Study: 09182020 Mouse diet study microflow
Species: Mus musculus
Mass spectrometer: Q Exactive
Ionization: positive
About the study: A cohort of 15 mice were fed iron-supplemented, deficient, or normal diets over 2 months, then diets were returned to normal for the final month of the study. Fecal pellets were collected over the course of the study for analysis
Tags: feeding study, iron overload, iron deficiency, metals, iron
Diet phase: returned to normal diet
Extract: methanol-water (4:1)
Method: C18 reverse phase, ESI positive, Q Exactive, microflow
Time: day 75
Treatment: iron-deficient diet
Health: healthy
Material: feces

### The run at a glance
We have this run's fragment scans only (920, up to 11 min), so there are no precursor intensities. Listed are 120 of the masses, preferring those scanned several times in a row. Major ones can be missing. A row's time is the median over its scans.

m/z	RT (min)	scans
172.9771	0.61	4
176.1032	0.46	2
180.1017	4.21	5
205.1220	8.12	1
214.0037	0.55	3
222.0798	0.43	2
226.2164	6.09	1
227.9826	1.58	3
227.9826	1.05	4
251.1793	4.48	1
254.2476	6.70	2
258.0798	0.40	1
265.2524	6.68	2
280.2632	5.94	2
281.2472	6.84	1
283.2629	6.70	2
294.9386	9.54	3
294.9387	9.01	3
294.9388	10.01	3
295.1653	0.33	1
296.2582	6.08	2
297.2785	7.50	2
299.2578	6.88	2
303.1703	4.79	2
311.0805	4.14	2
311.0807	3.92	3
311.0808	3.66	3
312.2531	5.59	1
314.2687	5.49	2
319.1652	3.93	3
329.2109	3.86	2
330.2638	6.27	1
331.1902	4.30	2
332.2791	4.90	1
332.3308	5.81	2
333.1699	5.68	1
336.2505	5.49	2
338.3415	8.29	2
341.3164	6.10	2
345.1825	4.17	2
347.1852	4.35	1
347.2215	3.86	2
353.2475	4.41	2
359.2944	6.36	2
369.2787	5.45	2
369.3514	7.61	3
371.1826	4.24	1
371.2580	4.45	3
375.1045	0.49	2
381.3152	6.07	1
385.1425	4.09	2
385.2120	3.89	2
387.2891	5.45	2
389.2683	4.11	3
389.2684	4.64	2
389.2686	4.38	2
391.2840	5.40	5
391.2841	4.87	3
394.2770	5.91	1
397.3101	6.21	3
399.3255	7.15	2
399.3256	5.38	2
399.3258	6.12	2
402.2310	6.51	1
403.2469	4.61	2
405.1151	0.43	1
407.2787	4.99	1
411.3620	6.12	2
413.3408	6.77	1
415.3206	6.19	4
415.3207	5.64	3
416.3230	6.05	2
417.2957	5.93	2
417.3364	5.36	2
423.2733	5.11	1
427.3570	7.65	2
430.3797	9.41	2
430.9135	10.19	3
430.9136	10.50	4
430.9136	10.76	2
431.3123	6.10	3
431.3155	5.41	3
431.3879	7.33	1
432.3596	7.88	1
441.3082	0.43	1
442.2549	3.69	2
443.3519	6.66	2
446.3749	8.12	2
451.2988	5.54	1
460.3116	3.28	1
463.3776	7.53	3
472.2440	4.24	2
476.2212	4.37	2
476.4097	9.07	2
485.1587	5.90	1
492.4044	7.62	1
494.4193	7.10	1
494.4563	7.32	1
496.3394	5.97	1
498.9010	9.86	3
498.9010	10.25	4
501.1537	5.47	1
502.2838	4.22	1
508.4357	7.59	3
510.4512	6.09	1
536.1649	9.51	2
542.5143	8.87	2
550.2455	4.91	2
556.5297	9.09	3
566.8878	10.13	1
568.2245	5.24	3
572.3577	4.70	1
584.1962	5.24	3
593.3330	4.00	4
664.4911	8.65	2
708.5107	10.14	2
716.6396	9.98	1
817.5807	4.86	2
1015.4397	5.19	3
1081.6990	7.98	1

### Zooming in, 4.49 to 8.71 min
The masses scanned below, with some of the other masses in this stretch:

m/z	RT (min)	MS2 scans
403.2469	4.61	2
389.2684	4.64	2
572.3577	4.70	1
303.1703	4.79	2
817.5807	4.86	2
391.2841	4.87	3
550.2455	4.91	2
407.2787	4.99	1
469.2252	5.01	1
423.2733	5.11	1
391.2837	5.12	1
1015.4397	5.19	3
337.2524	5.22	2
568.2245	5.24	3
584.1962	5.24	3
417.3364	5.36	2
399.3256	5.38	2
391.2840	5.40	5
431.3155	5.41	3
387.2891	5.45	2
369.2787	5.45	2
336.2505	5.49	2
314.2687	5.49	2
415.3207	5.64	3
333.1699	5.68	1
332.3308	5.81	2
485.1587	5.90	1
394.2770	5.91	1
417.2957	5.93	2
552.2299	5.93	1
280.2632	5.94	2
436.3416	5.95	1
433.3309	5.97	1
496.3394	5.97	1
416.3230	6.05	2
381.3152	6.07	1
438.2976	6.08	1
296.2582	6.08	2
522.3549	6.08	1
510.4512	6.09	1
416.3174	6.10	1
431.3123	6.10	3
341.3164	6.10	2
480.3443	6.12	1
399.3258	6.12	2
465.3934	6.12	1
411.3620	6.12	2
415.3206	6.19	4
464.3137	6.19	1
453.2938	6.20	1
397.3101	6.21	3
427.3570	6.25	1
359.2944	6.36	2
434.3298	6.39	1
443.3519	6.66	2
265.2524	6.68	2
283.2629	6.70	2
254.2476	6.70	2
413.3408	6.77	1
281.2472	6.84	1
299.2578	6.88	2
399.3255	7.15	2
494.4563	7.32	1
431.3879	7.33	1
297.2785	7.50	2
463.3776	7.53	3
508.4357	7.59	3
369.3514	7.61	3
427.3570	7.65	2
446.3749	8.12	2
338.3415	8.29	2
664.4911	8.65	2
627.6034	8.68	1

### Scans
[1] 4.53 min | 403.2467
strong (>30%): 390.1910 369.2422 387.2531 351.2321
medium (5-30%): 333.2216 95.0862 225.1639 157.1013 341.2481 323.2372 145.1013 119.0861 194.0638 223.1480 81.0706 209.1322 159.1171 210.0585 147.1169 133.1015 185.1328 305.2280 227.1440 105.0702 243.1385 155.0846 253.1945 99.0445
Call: The ion is C24H35O5+.

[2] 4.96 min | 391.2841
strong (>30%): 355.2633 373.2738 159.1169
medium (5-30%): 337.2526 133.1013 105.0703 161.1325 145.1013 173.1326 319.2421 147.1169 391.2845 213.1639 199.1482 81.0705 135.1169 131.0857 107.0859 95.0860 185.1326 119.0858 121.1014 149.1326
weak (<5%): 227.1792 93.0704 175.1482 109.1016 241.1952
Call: Likely formula C24H38O4 ([M+H]+, ion C24H39O4+). Estimated probability 0.81. Class: Steroids and steroid derivatives.
Structure candidates for C24H38O4 [M+H]+, most likely first:
CC(CCC(=O)O)C1CCC2C3CC(=O)C4CC(O)CCC4(C)C3CCC12C (9%)
3beta,7beta-Dihydroxychol-5-en-24-oic Acid, CC(CCC(=O)O)C1CCC2C3C(O)C=C4CC(O)CCC4(C)C3CCC12C (5%)
none of these (86%)
Fragment ions:
m/z 81.0705 C6H9+
m/z 93.0704 C7H9+
m/z 95.0860 C7H11+
m/z 105.0703 C8H9+
m/z 107.0859 C8H11+
m/z 109.1016 C8H13+
m/z 119.0858 C9H11+
m/z 121.1014 C9H13+
m/z 131.0857 C10H11+
m/z 133.1013 C10H13+
m/z 135.1169 C10H15+
m/z 145.1013 C11H13+
m/z 147.1169 C11H15+
m/z 149.1326 C11H17+
m/z 159.1169 C12H15+
m/z 161.1325 C12H17+
m/z 173.1326 C13H17+
m/z 175.1482 C13H19+
m/z 185.1326 C14H17+
m/z 199.1482 C15H19+ (loss of C9H20O4)
m/z 213.1639 C16H21+ (loss of C8H18O4)
m/z 227.1792 C17H23+ (loss of C7H16O4)
m/z 319.2421 C24H31+
m/z 337.2526 C24H33O+ (loss of 3 H2O)
m/z 355.2633 C24H35O2+ (loss of 2 H2O)
m/z 373.2738 C24H37O3+ (loss of H2O)
m/z 391.2845 C24H39O4+ (precursor)

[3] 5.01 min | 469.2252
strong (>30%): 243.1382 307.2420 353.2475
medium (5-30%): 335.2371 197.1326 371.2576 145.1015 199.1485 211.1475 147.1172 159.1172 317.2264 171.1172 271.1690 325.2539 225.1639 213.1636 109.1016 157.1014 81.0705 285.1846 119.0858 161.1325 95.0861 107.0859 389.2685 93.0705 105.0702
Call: Tentative composition C24H37O7S+. Estimated probability 0.56. Class: Steroids and steroid derivatives.
Fragment ions:
m/z 81.0705 C6H9+
m/z 93.0705 C7H9+
m/z 95.0861 C7H11+
m/z 105.0702 C8H9+
m/z 107.0859 C8H11+
m/z 109.1016 C8H13+
m/z 119.0858 C9H11+
m/z 145.1015 C11H13+
m/z 147.1172 C11H15+
m/z 157.1014 C12H13+
m/z 159.1172 C12H15+
m/z 161.1325 C12H17+
m/z 171.1172 C13H15+
m/z 197.1326 C15H17+
m/z 199.1485 C15H19+
m/z 211.1475 C16H19+
m/z 213.1636 C16H21+
m/z 225.1639 C17H21+
m/z 243.1382 C16H19O2+
m/z 271.1690 C18H23O2+ (loss of C6H14O5S)
m/z 285.1846 C19H25O2+ (loss of C5H12O5S)
m/z 307.2420 C23H31+
m/z 325.2539 C23H33O+ (loss of CH4O6S)
m/z 371.2576 C24H35O3+ (loss of H2O4S)
m/z 389.2685 C24H37O4+ (loss of SO3)

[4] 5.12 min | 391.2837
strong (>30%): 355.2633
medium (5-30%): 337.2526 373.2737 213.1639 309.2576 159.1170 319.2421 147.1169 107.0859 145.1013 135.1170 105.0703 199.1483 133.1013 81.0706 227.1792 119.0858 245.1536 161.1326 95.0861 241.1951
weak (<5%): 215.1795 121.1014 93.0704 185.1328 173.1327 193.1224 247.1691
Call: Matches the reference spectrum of cholic acid. Formula C24H40O5, ion [M+H-H2O]+, structure CC(CCC(=O)O)C1CCC2C3C(O)CC4CC(O)CCC4(C)C3CC(O)C12C. Regioisomers cannot be ruled out by MS2. Class: Lipids and lipid-like molecules / Steroids and steroid derivatives.
Fragment ions:
m/z 81.0706 C6H9+
m/z 93.0704 C7H9+
m/z 95.0861 C7H11+
m/z 105.0703 C8H9+
m/z 107.0859 C8H11+
m/z 119.0858 C9H11+
m/z 121.1014 C9H13+
m/z 133.1013 C10H13+
m/z 135.1170 C10H15+
m/z 145.1013 C11H13+
m/z 147.1169 C11H15+
m/z 159.1170 C12H15+
m/z 161.1326 C12H17+
m/z 173.1327 C13H17+
m/z 185.1328 C14H17+
m/z 193.1224 C12H17O2+ (loss of C12H22O2)
m/z 199.1483 C15H19+ (loss of C9H20O4)
m/z 213.1639 C16H21+ (loss of C8H18O4)
m/z 215.1795 C16H23+ (loss of C8H16O4)
m/z 227.1792 C17H23+ (loss of C7H16O4)
m/z 241.1951 C18H25+ (loss of C6H14O4)
m/z 245.1536 C16H21O2+ (loss of C8H18O2)
m/z 247.1691 C16H23O2+ (loss of C8H16O2)
m/z 309.2576 C23H33+
m/z 319.2421 C24H31+
m/z 337.2526 C24H33O+ (loss of 3 H2O)
m/z 355.2633 C24H35O2+ (loss of 2 H2O)
m/z 373.2737 C24H37O3+ (loss of H2O)

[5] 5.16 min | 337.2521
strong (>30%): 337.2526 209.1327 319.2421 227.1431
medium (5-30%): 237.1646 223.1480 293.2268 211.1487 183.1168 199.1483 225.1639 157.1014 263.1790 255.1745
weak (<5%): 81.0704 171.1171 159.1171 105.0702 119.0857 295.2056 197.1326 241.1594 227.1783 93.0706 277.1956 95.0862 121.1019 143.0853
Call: Tentative composition C24H33O+. Estimated probability 0.84.
Fragment ions:
m/z 81.0704 C6H9+
m/z 93.0706 C7H9+
m/z 95.0862 C7H11+
m/z 105.0702 C8H9+
m/z 119.0857 C9H11+
m/z 121.1019 C9H13+
m/z 143.0853 C11H11+ (loss of C13H22O)
m/z 157.1014 C12H13+ (loss of C12H20O)
m/z 159.1171 C12H15+ (loss of C12H18O)
m/z 171.1171 C13H15+ (loss of C11H18O)
m/z 183.1168 C14H15+ (loss of C10H18O)
m/z 197.1326 C15H17+ (loss of C9H16O)
m/z 199.1483 C15H19+ (loss of C9H14O)
m/z 209.1327 C16H17+ (loss of C8H16O)
m/z 211.1487 C16H19+ (loss of C8H14O)
m/z 223.1480 C17H19+ (loss of C7H14O)
m/z 225.1639 C17H21+ (loss of C7H12O)
m/z 227.1431 C16H19O+ (loss of C8H14)
m/z 237.1646 C18H21+ (loss of C6H12O)
m/z 241.1594 C17H21O+ (loss of C7H12)
m/z 255.1745 C18H23O+ (loss of C6H10)
m/z 263.1790 C20H23+ (loss of C4H10O)
m/z 277.1956 C21H25+ (loss of C3H8O)
m/z 293.2268 C22H29+ (loss of C2H4O)
m/z 295.2056 C21H27O+ (loss of C3H6)
m/z 319.2421 C24H31+ (loss of H2O)
m/z 337.2526 C24H33O+ (precursor)

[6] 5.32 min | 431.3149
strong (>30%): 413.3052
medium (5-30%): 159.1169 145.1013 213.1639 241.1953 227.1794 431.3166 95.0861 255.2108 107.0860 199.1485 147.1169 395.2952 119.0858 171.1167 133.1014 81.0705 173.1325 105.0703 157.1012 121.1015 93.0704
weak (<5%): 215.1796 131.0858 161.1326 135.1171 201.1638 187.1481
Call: The ion is C27H43O4+. Estimated probability 1.00. Class: Steroids and steroid derivatives.
Fragment ions:
m/z 81.0705 C6H9+
m/z 93.0704 C7H9+
m/z 95.0861 C7H11+
m/z 105.0703 C8H9+
m/z 107.0860 C8H11+
m/z 119.0858 C9H11+
m/z 121.1015 C9H13+
m/z 131.0858 C10H11+
m/z 133.1014 C10H13+
m/z 135.1171 C10H15+
m/z 145.1013 C11H13+
m/z 147.1169 C11H15+
m/z 157.1012 C12H13+
m/z 159.1169 C12H15+
m/z 161.1326 C12H17+
m/z 171.1167 C13H15+
m/z 173.1325 C13H17+
m/z 187.1481 C14H19+
m/z 199.1485 C15H19+
m/z 201.1638 C15H21+
m/z 213.1639 C16H21+
m/z 215.1796 C16H23+
m/z 227.1794 C17H23+
m/z 241.1953 C18H25+ (loss of C9H18O4)
m/z 255.2108 C19H27+ (loss of C8H16O4)
m/z 395.2952 C27H39O2+ (loss of 2 H2O)
m/z 413.3052 C27H41O3+ (loss of H2O)
m/z 431.3166 C27H43O4+ (precursor)

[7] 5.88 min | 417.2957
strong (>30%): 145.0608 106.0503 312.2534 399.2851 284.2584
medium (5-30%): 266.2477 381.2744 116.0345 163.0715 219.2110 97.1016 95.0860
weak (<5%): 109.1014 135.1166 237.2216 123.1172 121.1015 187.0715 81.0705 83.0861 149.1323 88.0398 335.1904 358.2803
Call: Likely formula C21H40N2O6 ([M+H]+, ion C21H41N2O6+). Estimated probability 0.97. Class: Carboxylic acids and derivatives.
Structure candidates for C21H40N2O6 [M+H]+, most likely first:
CCCCCCCCCCCCCC(O)CC(=O)NCC(=O)NC(CO)C(=O)O (in silico) (15%)
CC(C)CCCCCCCCCCC(O)CC(=O)NCC(=O)NC(CO)C(=O)O (in silico) (6%)
none of these (79%)
Fragment ions:
m/z 95.0860 C7H11+
m/z 97.1016 C7H13+
m/z 106.0503 C3H8NO3+
m/z 109.1014 C8H13+
m/z 116.0345 C4H6NO3+
m/z 121.1015 C9H13+
m/z 123.1172 C9H15+
m/z 135.1166 C10H15+
m/z 145.0608 C5H9N2O3+
m/z 163.0715 C5H11N2O4+
m/z 187.0715 C7H11N2O4+
m/z 219.2110 C16H27+ (loss of C5H14N2O6)
m/z 237.2216 C16H29O+ (loss of C5H12N2O5)
m/z 266.2477 C17H32NO+ (loss of C4H9NO5)
m/z 284.2584 C17H34NO2+ (loss of C4H7NO4)
m/z 312.2534 C18H34NO3+ (loss of C3H7NO3)
m/z 381.2744 C21H37N2O4+ (loss of 2 H2O)
m/z 399.2851 C21H39N2O5+ (loss of H2O)

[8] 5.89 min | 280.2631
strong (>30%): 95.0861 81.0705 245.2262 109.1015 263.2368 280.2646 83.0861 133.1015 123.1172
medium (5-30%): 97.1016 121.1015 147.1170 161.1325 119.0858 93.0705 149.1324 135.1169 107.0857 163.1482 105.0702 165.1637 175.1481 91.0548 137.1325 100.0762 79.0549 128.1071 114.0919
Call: The ion is C18H34NO+. Estimated probability 0.99. Class: Fatty Acyls.
Fragment ions:
m/z 79.0549 C6H7+
m/z 81.0705 C6H9+ (loss of C12H25NO)
m/z 83.0861 C6H11+ (loss of C12H23NO)
m/z 91.0548 C7H7+
m/z 93.0705 C7H9+ (loss of C11H25NO)
m/z 95.0861 C7H11+ (loss of C11H23NO)
m/z 97.1016 C7H13+ (loss of C11H21NO)
m/z 100.0762 C5H10NO+ (loss of C13H24)
m/z 105.0702 C8H9+
m/z 107.0857 C8H11+ (loss of C10H23NO)
m/z 109.1015 C8H13+ (loss of C10H21NO)
m/z 114.0919 C6H12NO+ (loss of C12H22)
m/z 119.0858 C9H11+
m/z 121.1015 C9H13+ (loss of C9H21NO)
m/z 123.1172 C9H15+ (loss of C9H19NO)
m/z 128.1071 C7H14NO+ (loss of C11H20)
m/z 133.1015 C10H13+
m/z 135.1169 C10H15+ (loss of C8H19NO)
m/z 137.1325 C10H17+ (loss of C8H17NO)
m/z 147.1170 C11H15+
m/z 149.1324 C11H17+ (loss of C7H17NO)
m/z 163.1482 C12H19+ (loss of C6H15NO)
m/z 165.1637 C12H21+ (loss of C6H13NO)
m/z 245.2262 C18H29+ (loss of H2O + NH3)
m/z 263.2368 C18H31O+ (loss of NH3)
m/z 280.2646 C18H34NO+ (precursor)

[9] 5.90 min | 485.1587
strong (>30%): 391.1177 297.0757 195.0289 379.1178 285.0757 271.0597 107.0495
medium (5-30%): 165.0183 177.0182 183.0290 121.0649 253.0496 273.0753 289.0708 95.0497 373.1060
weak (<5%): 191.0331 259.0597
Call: Likely formula C29H24O7 ([M+H]+, ion C29H25O7+). Estimated probability 1.00. Class: Diarylheptanoids.
Fragment ions:
m/z 95.0497 C6H7O+
m/z 107.0495 C7H7O+
m/z 121.0649 C8H9O+
m/z 165.0183 C8H5O4+
m/z 177.0182 C9H5O4+
m/z 183.0290 C8H7O5+
m/z 195.0289 C9H7O5+
m/z 253.0496 C15H9O4+
m/z 259.0597 C14H11O5+
m/z 271.0597 C15H11O5+
m/z 273.0753 C15H13O5+
m/z 285.0757 C16H13O5+
m/z 289.0708 C15H13O6+ (loss of C14H12O)
m/z 297.0757 C17H13O5+ (loss of C12H12O2)
m/z 379.1178 C22H19O6+ (loss of C7H6O)
m/z 391.1177 C23H19O6+ (loss of C6H6O)

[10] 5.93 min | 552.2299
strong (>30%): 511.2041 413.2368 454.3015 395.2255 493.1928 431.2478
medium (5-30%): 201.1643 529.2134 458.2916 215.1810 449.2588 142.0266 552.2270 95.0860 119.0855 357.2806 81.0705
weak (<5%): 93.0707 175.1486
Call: By mass alone: 119.0855 C9H11+, 95.0860 C7H11+, 81.0705 C6H9+. No confident formula. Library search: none.

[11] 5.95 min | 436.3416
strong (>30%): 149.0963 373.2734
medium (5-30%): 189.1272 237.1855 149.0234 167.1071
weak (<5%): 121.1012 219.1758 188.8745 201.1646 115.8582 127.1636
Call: The ion is C26H46NO4+. Estimated probability 0.99.
Structure candidates for C26H42O4 [M+NH4]+, most likely first:
11'-Carboxy-alpha-chromanol, Cc1c(C)c2c(c(C)c1O)CCC(C)(CCCC(C)CCCC(C)CCC(=O)O)O2 (10%)
none of these (90%)
Fragment ions:
m/z 121.1012 C9H13+
m/z 149.0234 C8H5O3+
m/z 149.0963 C10H13O+
m/z 167.1071 C10H15O2+
m/z 189.1272 C13H17O+
m/z 201.1646 C15H21+
m/z 237.1855 C15H25O2+ (loss of C11H21NO2)
m/z 373.2734 C24H37O3+

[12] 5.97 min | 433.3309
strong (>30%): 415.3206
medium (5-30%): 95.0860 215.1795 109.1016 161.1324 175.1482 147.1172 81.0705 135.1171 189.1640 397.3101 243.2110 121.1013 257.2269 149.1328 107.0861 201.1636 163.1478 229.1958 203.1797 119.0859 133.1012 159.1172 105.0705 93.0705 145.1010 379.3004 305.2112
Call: The ion is C27H45O4+. Estimated probability 1.00. Class: Steroids and steroid derivatives.
Fragment ions:
m/z 81.0705 C6H9+
m/z 93.0705 C7H9+
m/z 95.0860 C7H11+
m/z 105.0705 C8H9+
m/z 107.0861 C8H11+
m/z 109.1016 C8H13+
m/z 119.0859 C9H11+
m/z 121.1013 C9H13+
m/z 133.1012 C10H13+
m/z 135.1171 C10H15+
m/z 145.1010 C11H13+
m/z 147.1172 C11H15+
m/z 149.1328 C11H17+
m/z 159.1172 C12H15+
m/z 161.1324 C12H17+
m/z 163.1478 C12H19+
m/z 175.1482 C13H19+
m/z 189.1640 C14H21+
m/z 201.1636 C15H21+
m/z 203.1797 C15H23+
m/z 215.1795 C16H23+
m/z 229.1958 C17H25+
m/z 243.2110 C18H27+ (loss of C9H18O4)
m/z 257.2269 C19H29+ (loss of C8H16O4)
m/z 305.2112 C19H29O3+ (loss of C8H16O)
m/z 379.3004 C27H39O+ (loss of 3 H2O)
m/z 397.3101 C27H41O2+ (loss of 2 H2O)
m/z 415.3206 C27H43O3+ (loss of H2O)

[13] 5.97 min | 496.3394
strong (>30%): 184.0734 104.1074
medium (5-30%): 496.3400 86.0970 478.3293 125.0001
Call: Fragments are those of a lysophosphatidylcholine. Mass fits LPC 16:0, C24H50NO7P, as [M+H]+. Branching and the place of the chain on the backbone are not determined.
Fragment ions:
m/z 86.0970 C5H12N+
m/z 104.1074 C5H14NO+
m/z 125.0001 C2H6O4P+
m/z 184.0734 C5H15NO4P+
m/z 478.3293 C24H49NO6P+ (loss of H2O)
m/z 496.3400 C24H51NO7P+ (precursor)

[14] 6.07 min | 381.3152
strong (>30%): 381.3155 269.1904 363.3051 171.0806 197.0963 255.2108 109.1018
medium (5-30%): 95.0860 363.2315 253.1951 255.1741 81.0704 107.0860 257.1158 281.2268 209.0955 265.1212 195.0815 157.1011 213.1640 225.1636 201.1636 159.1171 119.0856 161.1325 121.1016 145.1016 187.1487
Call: Tentative composition C27H41O+. Estimated probability 0.87. Class: Steroids and steroid derivatives.
Fragment ions:
m/z 81.0704 C6H9+
m/z 95.0860 C7H11+
m/z 107.0860 C8H11+
m/z 109.1018 C8H13+
m/z 119.0856 C9H11+
m/z 121.1016 C9H13+
m/z 145.1016 C11H13+
m/z 157.1011 C12H13+
m/z 159.1171 C12H15+
m/z 161.1325 C12H17+
m/z 171.0806 C12H11O+
m/z 187.1487 C14H19+ (loss of C13H22O)
m/z 197.0963 C14H13O+ (loss of C13H28)
m/z 201.1636 C15H21+ (loss of C12H20O)
m/z 213.1640 C16H21+ (loss of C11H20O)
m/z 225.1636 C17H21+ (loss of C10H20O)
m/z 253.1951 C19H25+ (loss of C8H16O)
m/z 255.1741 C18H23O+ (loss of C9H18)
m/z 255.2108 C19H27+ (loss of C8H14O)
m/z 269.1904 C19H25O+ (loss of C8H16)
m/z 281.2268 C21H29+ (loss of C6H12O)
m/z 363.3051 C27H39+ (loss of H2O)
m/z 381.3155 C27H41O+ (precursor)

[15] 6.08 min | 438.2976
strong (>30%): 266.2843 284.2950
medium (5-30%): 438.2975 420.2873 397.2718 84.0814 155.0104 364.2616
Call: [M+H]+ of LPE O-16:1, C21H44NO6P; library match, given at the level the spectrum supports. Belongs to ether lysophosphatidylethanolamine.
Fragment ions:
m/z 84.0814 C5H10N+
m/z 155.0104 C3H8O5P+
m/z 266.2843 C18H36N+ (loss of C3H9O6P)
m/z 284.2950 C18H38NO+ (loss of C3H7O5P)
m/z 364.2616 C18H39NO4P+ (loss of C3H6O2)
m/z 420.2873 C21H43NO5P+ (loss of H2O)
m/z 438.2975 C21H45NO6P+ (precursor)

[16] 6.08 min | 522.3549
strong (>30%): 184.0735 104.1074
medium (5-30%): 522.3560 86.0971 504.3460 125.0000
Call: Fragments are those of a lysophosphatidylcholine. Mass fits LPC 18:1, C26H52NO7P, as [M+H]+. Double-bond position and branching are not determined.
Fragment ions:
m/z 86.0971 C5H12N+
m/z 104.1074 C5H14NO+
m/z 125.0000 C2H6O4P+
m/z 184.0735 C5H15NO4P+
m/z 504.3460 C26H51NO6P+ (loss of H2O)
m/z 522.3560 C26H53NO7P+ (precursor)

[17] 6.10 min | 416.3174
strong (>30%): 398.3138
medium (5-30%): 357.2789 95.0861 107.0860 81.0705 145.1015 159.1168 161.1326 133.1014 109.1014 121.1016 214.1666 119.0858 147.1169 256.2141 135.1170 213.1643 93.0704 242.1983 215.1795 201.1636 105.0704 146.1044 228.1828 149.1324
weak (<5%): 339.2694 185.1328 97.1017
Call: By mass alone: 161.1326 C12H17+, 159.1168 C12H15+, 149.1324 C11H17+, 147.1169 C11H15+, 145.1015 C11H13+, 135.1170 C10H15+, 133.1014 C10H13+, 121.1016 C9H13+, 119.0858 C9H11+, 109.1014 C8H13+, 107.0860 C8H11+, 105.0704 C8H9+, 95.0861 C7H11+, 93.0704 C7H9+, 81.0705 C6H9+. No confident formula. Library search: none.

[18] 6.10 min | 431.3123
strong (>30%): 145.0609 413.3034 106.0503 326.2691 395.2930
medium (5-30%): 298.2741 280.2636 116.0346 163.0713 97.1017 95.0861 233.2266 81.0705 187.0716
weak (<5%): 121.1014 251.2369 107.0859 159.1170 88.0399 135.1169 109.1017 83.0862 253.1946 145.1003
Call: Likely formula C22H42N2O6 ([M+H]+, ion C22H43N2O6+). Estimated probability 0.97. Class: Carboxylic acids and derivatives.
Fragment ions:
m/z 81.0705 C6H9+
m/z 88.0399 C3H6NO2+
m/z 95.0861 C7H11+
m/z 97.1017 C7H13+
m/z 106.0503 C3H8NO3+
m/z 107.0859 C8H11+
m/z 116.0346 C4H6NO3+
m/z 121.1014 C9H13+
m/z 145.0609 C5H9N2O3+
m/z 159.1170 C12H15+
m/z 163.0713 C5H11N2O4+
m/z 187.0716 C7H11N2O4+
m/z 233.2266 C17H29+ (loss of C5H14N2O6)
m/z 251.2369 C17H31O+ (loss of C5H12N2O5)
m/z 280.2636 C18H34NO+ (loss of C4H9NO5)
m/z 298.2741 C18H36NO2+ (loss of C4H7NO4)
m/z 326.2691 C19H36NO3+ (loss of C3H7NO3)

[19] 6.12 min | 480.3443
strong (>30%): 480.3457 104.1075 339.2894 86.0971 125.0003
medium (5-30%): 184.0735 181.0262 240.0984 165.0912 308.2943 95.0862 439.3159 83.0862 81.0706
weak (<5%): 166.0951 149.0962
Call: Likely formula C24H50NO6P ([M+H]+, ion C24H51NO6P+). Estimated probability 0.95. Class: Glycerophospholipids.
Fragment ions:
m/z 81.0706 C6H9+
m/z 83.0862 C6H11+
m/z 86.0971 C5H12N+
m/z 95.0862 C7H11+
m/z 104.1075 C5H14NO+
m/z 125.0003 C2H6O4P+
m/z 165.0912 C10H13O2+
m/z 181.0262 C5H10O5P+
m/z 184.0735 C5H15NO4P+
m/z 308.2943 C20H38NO+
m/z 339.2894 C21H39O3+
m/z 480.3457 C24H51NO6P+ (precursor)

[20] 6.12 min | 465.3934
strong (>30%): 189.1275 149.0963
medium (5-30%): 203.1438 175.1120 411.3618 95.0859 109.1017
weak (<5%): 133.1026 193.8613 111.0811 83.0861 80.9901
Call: Likely formula C29H52O4 ([M+H]+, ion C29H53O4+). Estimated probability 0.77.
Fragment ions:
m/z 83.0861 C6H11+
m/z 95.0859 C7H11+
m/z 109.1017 C8H13+
m/z 111.0811 C7H11O+
m/z 149.0963 C10H13O+
m/z 175.1120 C12H15O+
m/z 189.1275 C13H17O+
m/z 203.1438 C14H19O+
m/z 411.3618 C29H47O+ (loss of 3 H2O)

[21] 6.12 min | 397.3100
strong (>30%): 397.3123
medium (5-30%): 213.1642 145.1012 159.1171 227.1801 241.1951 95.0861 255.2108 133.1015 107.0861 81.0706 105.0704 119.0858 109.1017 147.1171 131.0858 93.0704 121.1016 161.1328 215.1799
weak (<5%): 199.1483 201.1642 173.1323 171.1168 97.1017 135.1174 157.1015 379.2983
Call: The ion is C27H41O2+. Estimated probability 0.99. Class: Steroids and steroid derivatives.
Fragment ions:
m/z 81.0706 C6H9+
m/z 93.0704 C7H9+
m/z 95.0861 C7H11+
m/z 97.1017 C7H13+
m/z 105.0704 C8H9+
m/z 107.0861 C8H11+
m/z 109.1017 C8H13+
m/z 119.0858 C9H11+
m/z 121.1016 C9H13+
m/z 131.0858 C10H11+
m/z 133.1015 C10H13+
m/z 135.1174 C10H15+
m/z 145.1012 C11H13+
m/z 147.1171 C11H15+
m/z 157.1015 C12H13+
m/z 159.1171 C12H15+
m/z 161.1328 C12H17+
m/z 171.1168 C13H15+
m/z 173.1323 C13H17+
m/z 199.1483 C15H19+ (loss of C12H22O2)
m/z 201.1642 C15H21+ (loss of C12H20O2)
m/z 213.1642 C16H21+ (loss of C11H20O2)
m/z 215.1799 C16H23+ (loss of C11H18O2)
m/z 227.1801 C17H23+ (loss of C10H18O2)
m/z 241.1951 C18H25+ (loss of C9H16O2)
m/z 255.2108 C19H27+ (loss of C8H14O2)
m/z 397.3123 C27H41O2+ (precursor)

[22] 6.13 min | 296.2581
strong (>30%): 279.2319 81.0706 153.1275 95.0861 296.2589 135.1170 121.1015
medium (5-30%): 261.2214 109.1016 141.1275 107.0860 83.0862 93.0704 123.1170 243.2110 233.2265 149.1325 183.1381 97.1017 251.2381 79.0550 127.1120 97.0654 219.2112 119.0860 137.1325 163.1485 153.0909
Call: The ion is C18H34NO2+. Estimated probability 1.00.
Fragment ions:
m/z 79.0550 C6H7+
m/z 81.0706 C6H9+
m/z 83.0862 C6H11+
m/z 93.0704 C7H9+
m/z 95.0861 C7H11+
m/z 97.0654 C6H9O+ (loss of C12H25NO)
m/z 97.1017 C7H13+ (loss of C11H21NO2)
m/z 107.0860 C8H11+ (loss of C10H23NO2)
m/z 109.1016 C8H13+ (loss of C10H21NO2)
m/z 119.0860 C9H11+
m/z 121.1015 C9H13+ (loss of C9H21NO2)
m/z 123.1170 C9H15+ (loss of C9H19NO2)
m/z 127.1120 C8H15O+ (loss of C10H19NO)
m/z 135.1170 C10H15+ (loss of C8H19NO2)
m/z 137.1325 C10H17+ (loss of C8H17NO2)
m/z 141.1275 C9H17O+ (loss of C9H17NO)
m/z 149.1325 C11H17+ (loss of C7H17NO2)
m/z 153.0909 C9H13O2+ (loss of C9H21N)
m/z 153.1275 C10H17O+ (loss of C8H17NO)
m/z 163.1485 C12H19+ (loss of C6H15NO2)
m/z 183.1381 C11H19O2+ (loss of C7H15N)
m/z 219.2112 C16H27+ (loss of C2H7NO2)
m/z 233.2265 C17H29+ (loss of CH5NO2)
m/z 243.2110 C18H27+ (loss of 2 H2O + NH3)
m/z 251.2381 C17H31O+ (loss of CH3NO)
m/z 261.2214 C18H29O+ (loss of H2O + NH3)
m/z 279.2319 C18H31O2+ (loss of NH3)
m/z 296.2589 C18H34NO2+ (precursor)

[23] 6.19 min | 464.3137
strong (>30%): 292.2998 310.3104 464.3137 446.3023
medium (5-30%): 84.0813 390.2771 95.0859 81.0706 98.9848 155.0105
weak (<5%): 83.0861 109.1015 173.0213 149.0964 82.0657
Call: Likely formula C23H46NO6P ([M+H]+, ion C23H47NO6P+). Estimated probability 0.96. Class: Glycerophospholipids.
Structure candidates for C23H46NO6P [M+H]+, most likely first:
CCCCCC=CCC=CCCCCCCCCNCCOP(=O)(O)OCC(O)CO (in silico) (13%)
none of these (87%)
Fragment ions:
m/z 81.0706 C6H9+
m/z 83.0861 C6H11+
m/z 84.0813 C5H10N+
m/z 95.0859 C7H11+
m/z 98.9848 H4O4P+
m/z 109.1015 C8H13+
m/z 155.0105 C3H8O5P+
m/z 292.2998 C20H38N+ (loss of C3H9O6P)
m/z 310.3104 C20H40NO+ (loss of C3H7O5P)
m/z 390.2771 C20H41NO4P+ (loss of C3H6O2)
m/z 446.3023 C23H45NO5P+ (loss of H2O)
m/z 464.3137 C23H47NO6P+ (precursor)

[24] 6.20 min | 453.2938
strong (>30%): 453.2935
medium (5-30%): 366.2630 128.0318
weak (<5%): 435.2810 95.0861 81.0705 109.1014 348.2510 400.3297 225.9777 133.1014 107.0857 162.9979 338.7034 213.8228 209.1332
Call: Likely formula C22H42N2O6 ([M+Na]+, ion C22H42N2NaO6+). Estimated probability 0.93. Class: Carboxylic acids and derivatives.
Fragment ions:
m/z 81.0705 C6H9+
m/z 95.0861 C7H11+
m/z 107.0857 C8H11+
m/z 109.1014 C8H13+
m/z 128.0318 C3H7NNaO3+
m/z 133.1014 C10H13+
m/z 162.9979 C3H3N2O6+
m/z 209.1332 C16H17+
m/z 348.2510 C19H35NNaO3+ (loss of C3H7NO3)
m/z 366.2630 C19H37NNaO4+ (loss of C3H5NO2)
m/z 453.2935 C22H42N2NaO6+ (precursor)

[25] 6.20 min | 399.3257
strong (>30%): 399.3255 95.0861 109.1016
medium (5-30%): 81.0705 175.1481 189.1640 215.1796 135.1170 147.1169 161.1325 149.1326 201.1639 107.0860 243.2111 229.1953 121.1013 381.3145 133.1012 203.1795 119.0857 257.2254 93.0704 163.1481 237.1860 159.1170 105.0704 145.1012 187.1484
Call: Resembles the [M+H-2H2O]+ spectrum of ChenoDeoxyCholic acid (CC(CCC(=O)O)C1CCC2C3C(O)CC4CC(O)CCC4(C)C3CCC12C, m/z 357.2788); the precursor differs by +C3H6. Ion formula C27H43O2+. The formula is firmer than the structure.
Fragment ions:
m/z 81.0705 C6H9+
m/z 93.0704 C7H9+
m/z 95.0861 C7H11+
m/z 105.0704 C8H9+
m/z 107.0860 C8H11+
m/z 109.1016 C8H13+
m/z 119.0857 C9H11+
m/z 121.1013 C9H13+
m/z 133.1012 C10H13+
m/z 135.1170 C10H15+
m/z 145.1012 C11H13+
m/z 147.1169 C11H15+
m/z 149.1326 C11H17+
m/z 159.1170 C12H15+
m/z 161.1325 C12H17+
m/z 163.1481 C12H19+
m/z 175.1481 C13H19+
m/z 187.1484 C14H19+
m/z 189.1640 C14H21+
m/z 201.1639 C15H21+ (loss of C12H22O2)
m/z 203.1795 C15H23+ (loss of C12H20O2)
m/z 215.1796 C16H23+ (loss of C11H20O2)
m/z 229.1953 C17H25+ (loss of C10H18O2)
m/z 237.1860 C15H25O2+ (loss of C12H18)
m/z 243.2111 C18H27+ (loss of C9H16O2)
m/z 399.3255 C27H43O2+ (precursor)

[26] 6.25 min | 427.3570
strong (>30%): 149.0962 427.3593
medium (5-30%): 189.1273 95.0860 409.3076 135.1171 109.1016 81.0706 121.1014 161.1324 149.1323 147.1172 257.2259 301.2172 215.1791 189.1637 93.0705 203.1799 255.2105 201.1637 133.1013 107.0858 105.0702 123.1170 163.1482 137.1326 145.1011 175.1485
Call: The ion is C29H47O2+. Estimated probability 0.99.
Structure candidates for C29H46O2 [M+H]+, most likely first:
Cholesta-3,5-dien-3-ol acetate, CC(=O)OC1=CC2=CCC3C(CCC4(C)C(C(C)CCCC(C)C)CCC34)C2(C)CC1 (26%)
none of these (74%)
Fragment ions:
m/z 81.0706 C6H9+
m/z 93.0705 C7H9+
m/z 95.0860 C7H11+
m/z 105.0702 C8H9+
m/z 107.0858 C8H11+
m/z 109.1016 C8H13+
m/z 121.1014 C9H13+
m/z 123.1170 C9H15+
m/z 133.1013 C10H13+
m/z 135.1171 C10H15+
m/z 137.1326 C10H17+
m/z 145.1011 C11H13+
m/z 147.1172 C11H15+
m/z 149.0962 C10H13O+
m/z 149.1323 C11H17+
m/z 161.1324 C12H17+
m/z 163.1482 C12H19+
m/z 175.1485 C13H19+
m/z 189.1273 C13H17O+
m/z 189.1637 C14H21+
m/z 201.1637 C15H21+
m/z 203.1799 C15H23+
m/z 215.1791 C16H23+
m/z 255.2105 C19H27+ (loss of C10H20O2)
m/z 257.2259 C19H29+ (loss of C10H18O2)
m/z 301.2172 C20H29O2+ (loss of C9H18)
m/z 427.3593 C29H47O2+ (precursor)

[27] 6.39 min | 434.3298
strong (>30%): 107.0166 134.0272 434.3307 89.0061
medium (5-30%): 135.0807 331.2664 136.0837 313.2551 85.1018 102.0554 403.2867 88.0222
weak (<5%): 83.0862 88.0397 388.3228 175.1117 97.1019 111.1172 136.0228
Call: Candidate ion formulas, none certain: C23H48NO4S+, score 0.83. Top candidate: [M+H]+ of C23H47NO4S. If C23H48NO4S+: assigned product ions: 331.2664 C19H39O2S+, 135.0807 C9H11O+, 134.0272 C4H8NO2S+, 107.0166 C3H7O2S+, 102.0554 C4H8NO2+, 89.0061 C3H5OS+, 88.0397 C3H6NO2+, 88.0222 C3H6NS+, 85.1018 C6H13+, 83.0862 C6H11+. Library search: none.

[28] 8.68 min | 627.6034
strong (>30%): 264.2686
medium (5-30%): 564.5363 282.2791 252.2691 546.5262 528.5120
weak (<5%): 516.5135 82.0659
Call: The ion is C38H79N2O4+. Estimated probability 0.92. Class: Sphingolipids.
Fragment ions:
m/z 252.2691 C17H34N+
m/z 264.2686 C18H34N+
m/z 282.2791 C18H36NO+
m/z 546.5262 C36H68NO2+
m/z 564.5363 C36H70NO3+

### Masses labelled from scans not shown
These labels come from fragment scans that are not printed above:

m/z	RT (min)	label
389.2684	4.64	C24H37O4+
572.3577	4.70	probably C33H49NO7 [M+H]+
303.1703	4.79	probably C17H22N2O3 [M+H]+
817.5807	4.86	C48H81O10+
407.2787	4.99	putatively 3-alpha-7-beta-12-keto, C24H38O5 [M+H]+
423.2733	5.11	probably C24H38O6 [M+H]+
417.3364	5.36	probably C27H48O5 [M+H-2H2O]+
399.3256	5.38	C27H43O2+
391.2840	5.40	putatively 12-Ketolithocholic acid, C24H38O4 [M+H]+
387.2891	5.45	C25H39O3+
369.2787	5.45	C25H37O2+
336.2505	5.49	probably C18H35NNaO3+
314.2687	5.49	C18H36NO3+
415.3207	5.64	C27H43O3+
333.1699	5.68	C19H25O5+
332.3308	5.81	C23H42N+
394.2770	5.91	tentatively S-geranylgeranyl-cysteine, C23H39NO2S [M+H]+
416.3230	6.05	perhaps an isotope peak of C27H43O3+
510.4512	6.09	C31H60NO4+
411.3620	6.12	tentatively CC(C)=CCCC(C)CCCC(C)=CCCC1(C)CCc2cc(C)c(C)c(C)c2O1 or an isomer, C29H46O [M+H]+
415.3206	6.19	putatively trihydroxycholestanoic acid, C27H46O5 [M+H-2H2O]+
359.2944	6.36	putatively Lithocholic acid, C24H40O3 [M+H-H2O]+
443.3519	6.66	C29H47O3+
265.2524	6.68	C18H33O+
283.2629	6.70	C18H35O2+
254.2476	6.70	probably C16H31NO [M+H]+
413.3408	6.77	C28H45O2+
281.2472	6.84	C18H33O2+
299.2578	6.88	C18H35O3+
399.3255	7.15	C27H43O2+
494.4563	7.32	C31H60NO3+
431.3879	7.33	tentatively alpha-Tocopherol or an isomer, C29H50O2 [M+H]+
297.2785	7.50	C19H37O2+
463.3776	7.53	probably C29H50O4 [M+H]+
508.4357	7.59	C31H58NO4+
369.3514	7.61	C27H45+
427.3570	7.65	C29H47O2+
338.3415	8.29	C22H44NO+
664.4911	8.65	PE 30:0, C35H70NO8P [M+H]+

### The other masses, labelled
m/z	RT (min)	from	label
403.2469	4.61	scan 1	probably C24H35O5+
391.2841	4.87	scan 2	probably C24H38O4 [M+H]+
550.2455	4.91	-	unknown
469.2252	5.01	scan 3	tentatively C24H37O7S+
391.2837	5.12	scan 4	putatively cholic acid, C24H40O5 [M+H-H2O]+
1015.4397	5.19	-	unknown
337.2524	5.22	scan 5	tentatively C24H33O+
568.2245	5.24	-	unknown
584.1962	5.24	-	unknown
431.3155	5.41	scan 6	C27H43O4+
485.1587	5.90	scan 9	probably C29H24O7 [M+H]+
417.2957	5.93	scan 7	probably C21H40N2O6 [M+H]+
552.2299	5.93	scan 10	unknown
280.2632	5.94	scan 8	C18H34NO+
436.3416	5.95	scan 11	C26H46NO4+
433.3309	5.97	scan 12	C27H45O4+
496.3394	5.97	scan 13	LPC 16:0, C24H50NO7P [M+H]+
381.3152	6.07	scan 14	tentatively C27H41O+
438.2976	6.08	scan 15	putatively LPE O-16:1, C21H44NO6P [M+H]+
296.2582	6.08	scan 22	C18H34NO2+
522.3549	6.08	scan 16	LPC 18:1, C26H52NO7P [M+H]+
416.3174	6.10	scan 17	unknown
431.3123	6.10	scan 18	probably C22H42N2O6 [M+H]+
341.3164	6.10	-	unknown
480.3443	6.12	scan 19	probably C24H50NO6P [M+H]+
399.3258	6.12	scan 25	C27H43O2+
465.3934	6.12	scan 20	probably C29H52O4 [M+H]+
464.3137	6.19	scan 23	probably C23H46NO6P [M+H]+
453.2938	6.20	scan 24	probably C22H42N2O6 [M+Na]+
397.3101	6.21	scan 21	C27H41O2+
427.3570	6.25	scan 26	C29H47O2+
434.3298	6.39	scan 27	unknown
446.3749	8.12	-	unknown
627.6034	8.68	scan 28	C38H79N2O4+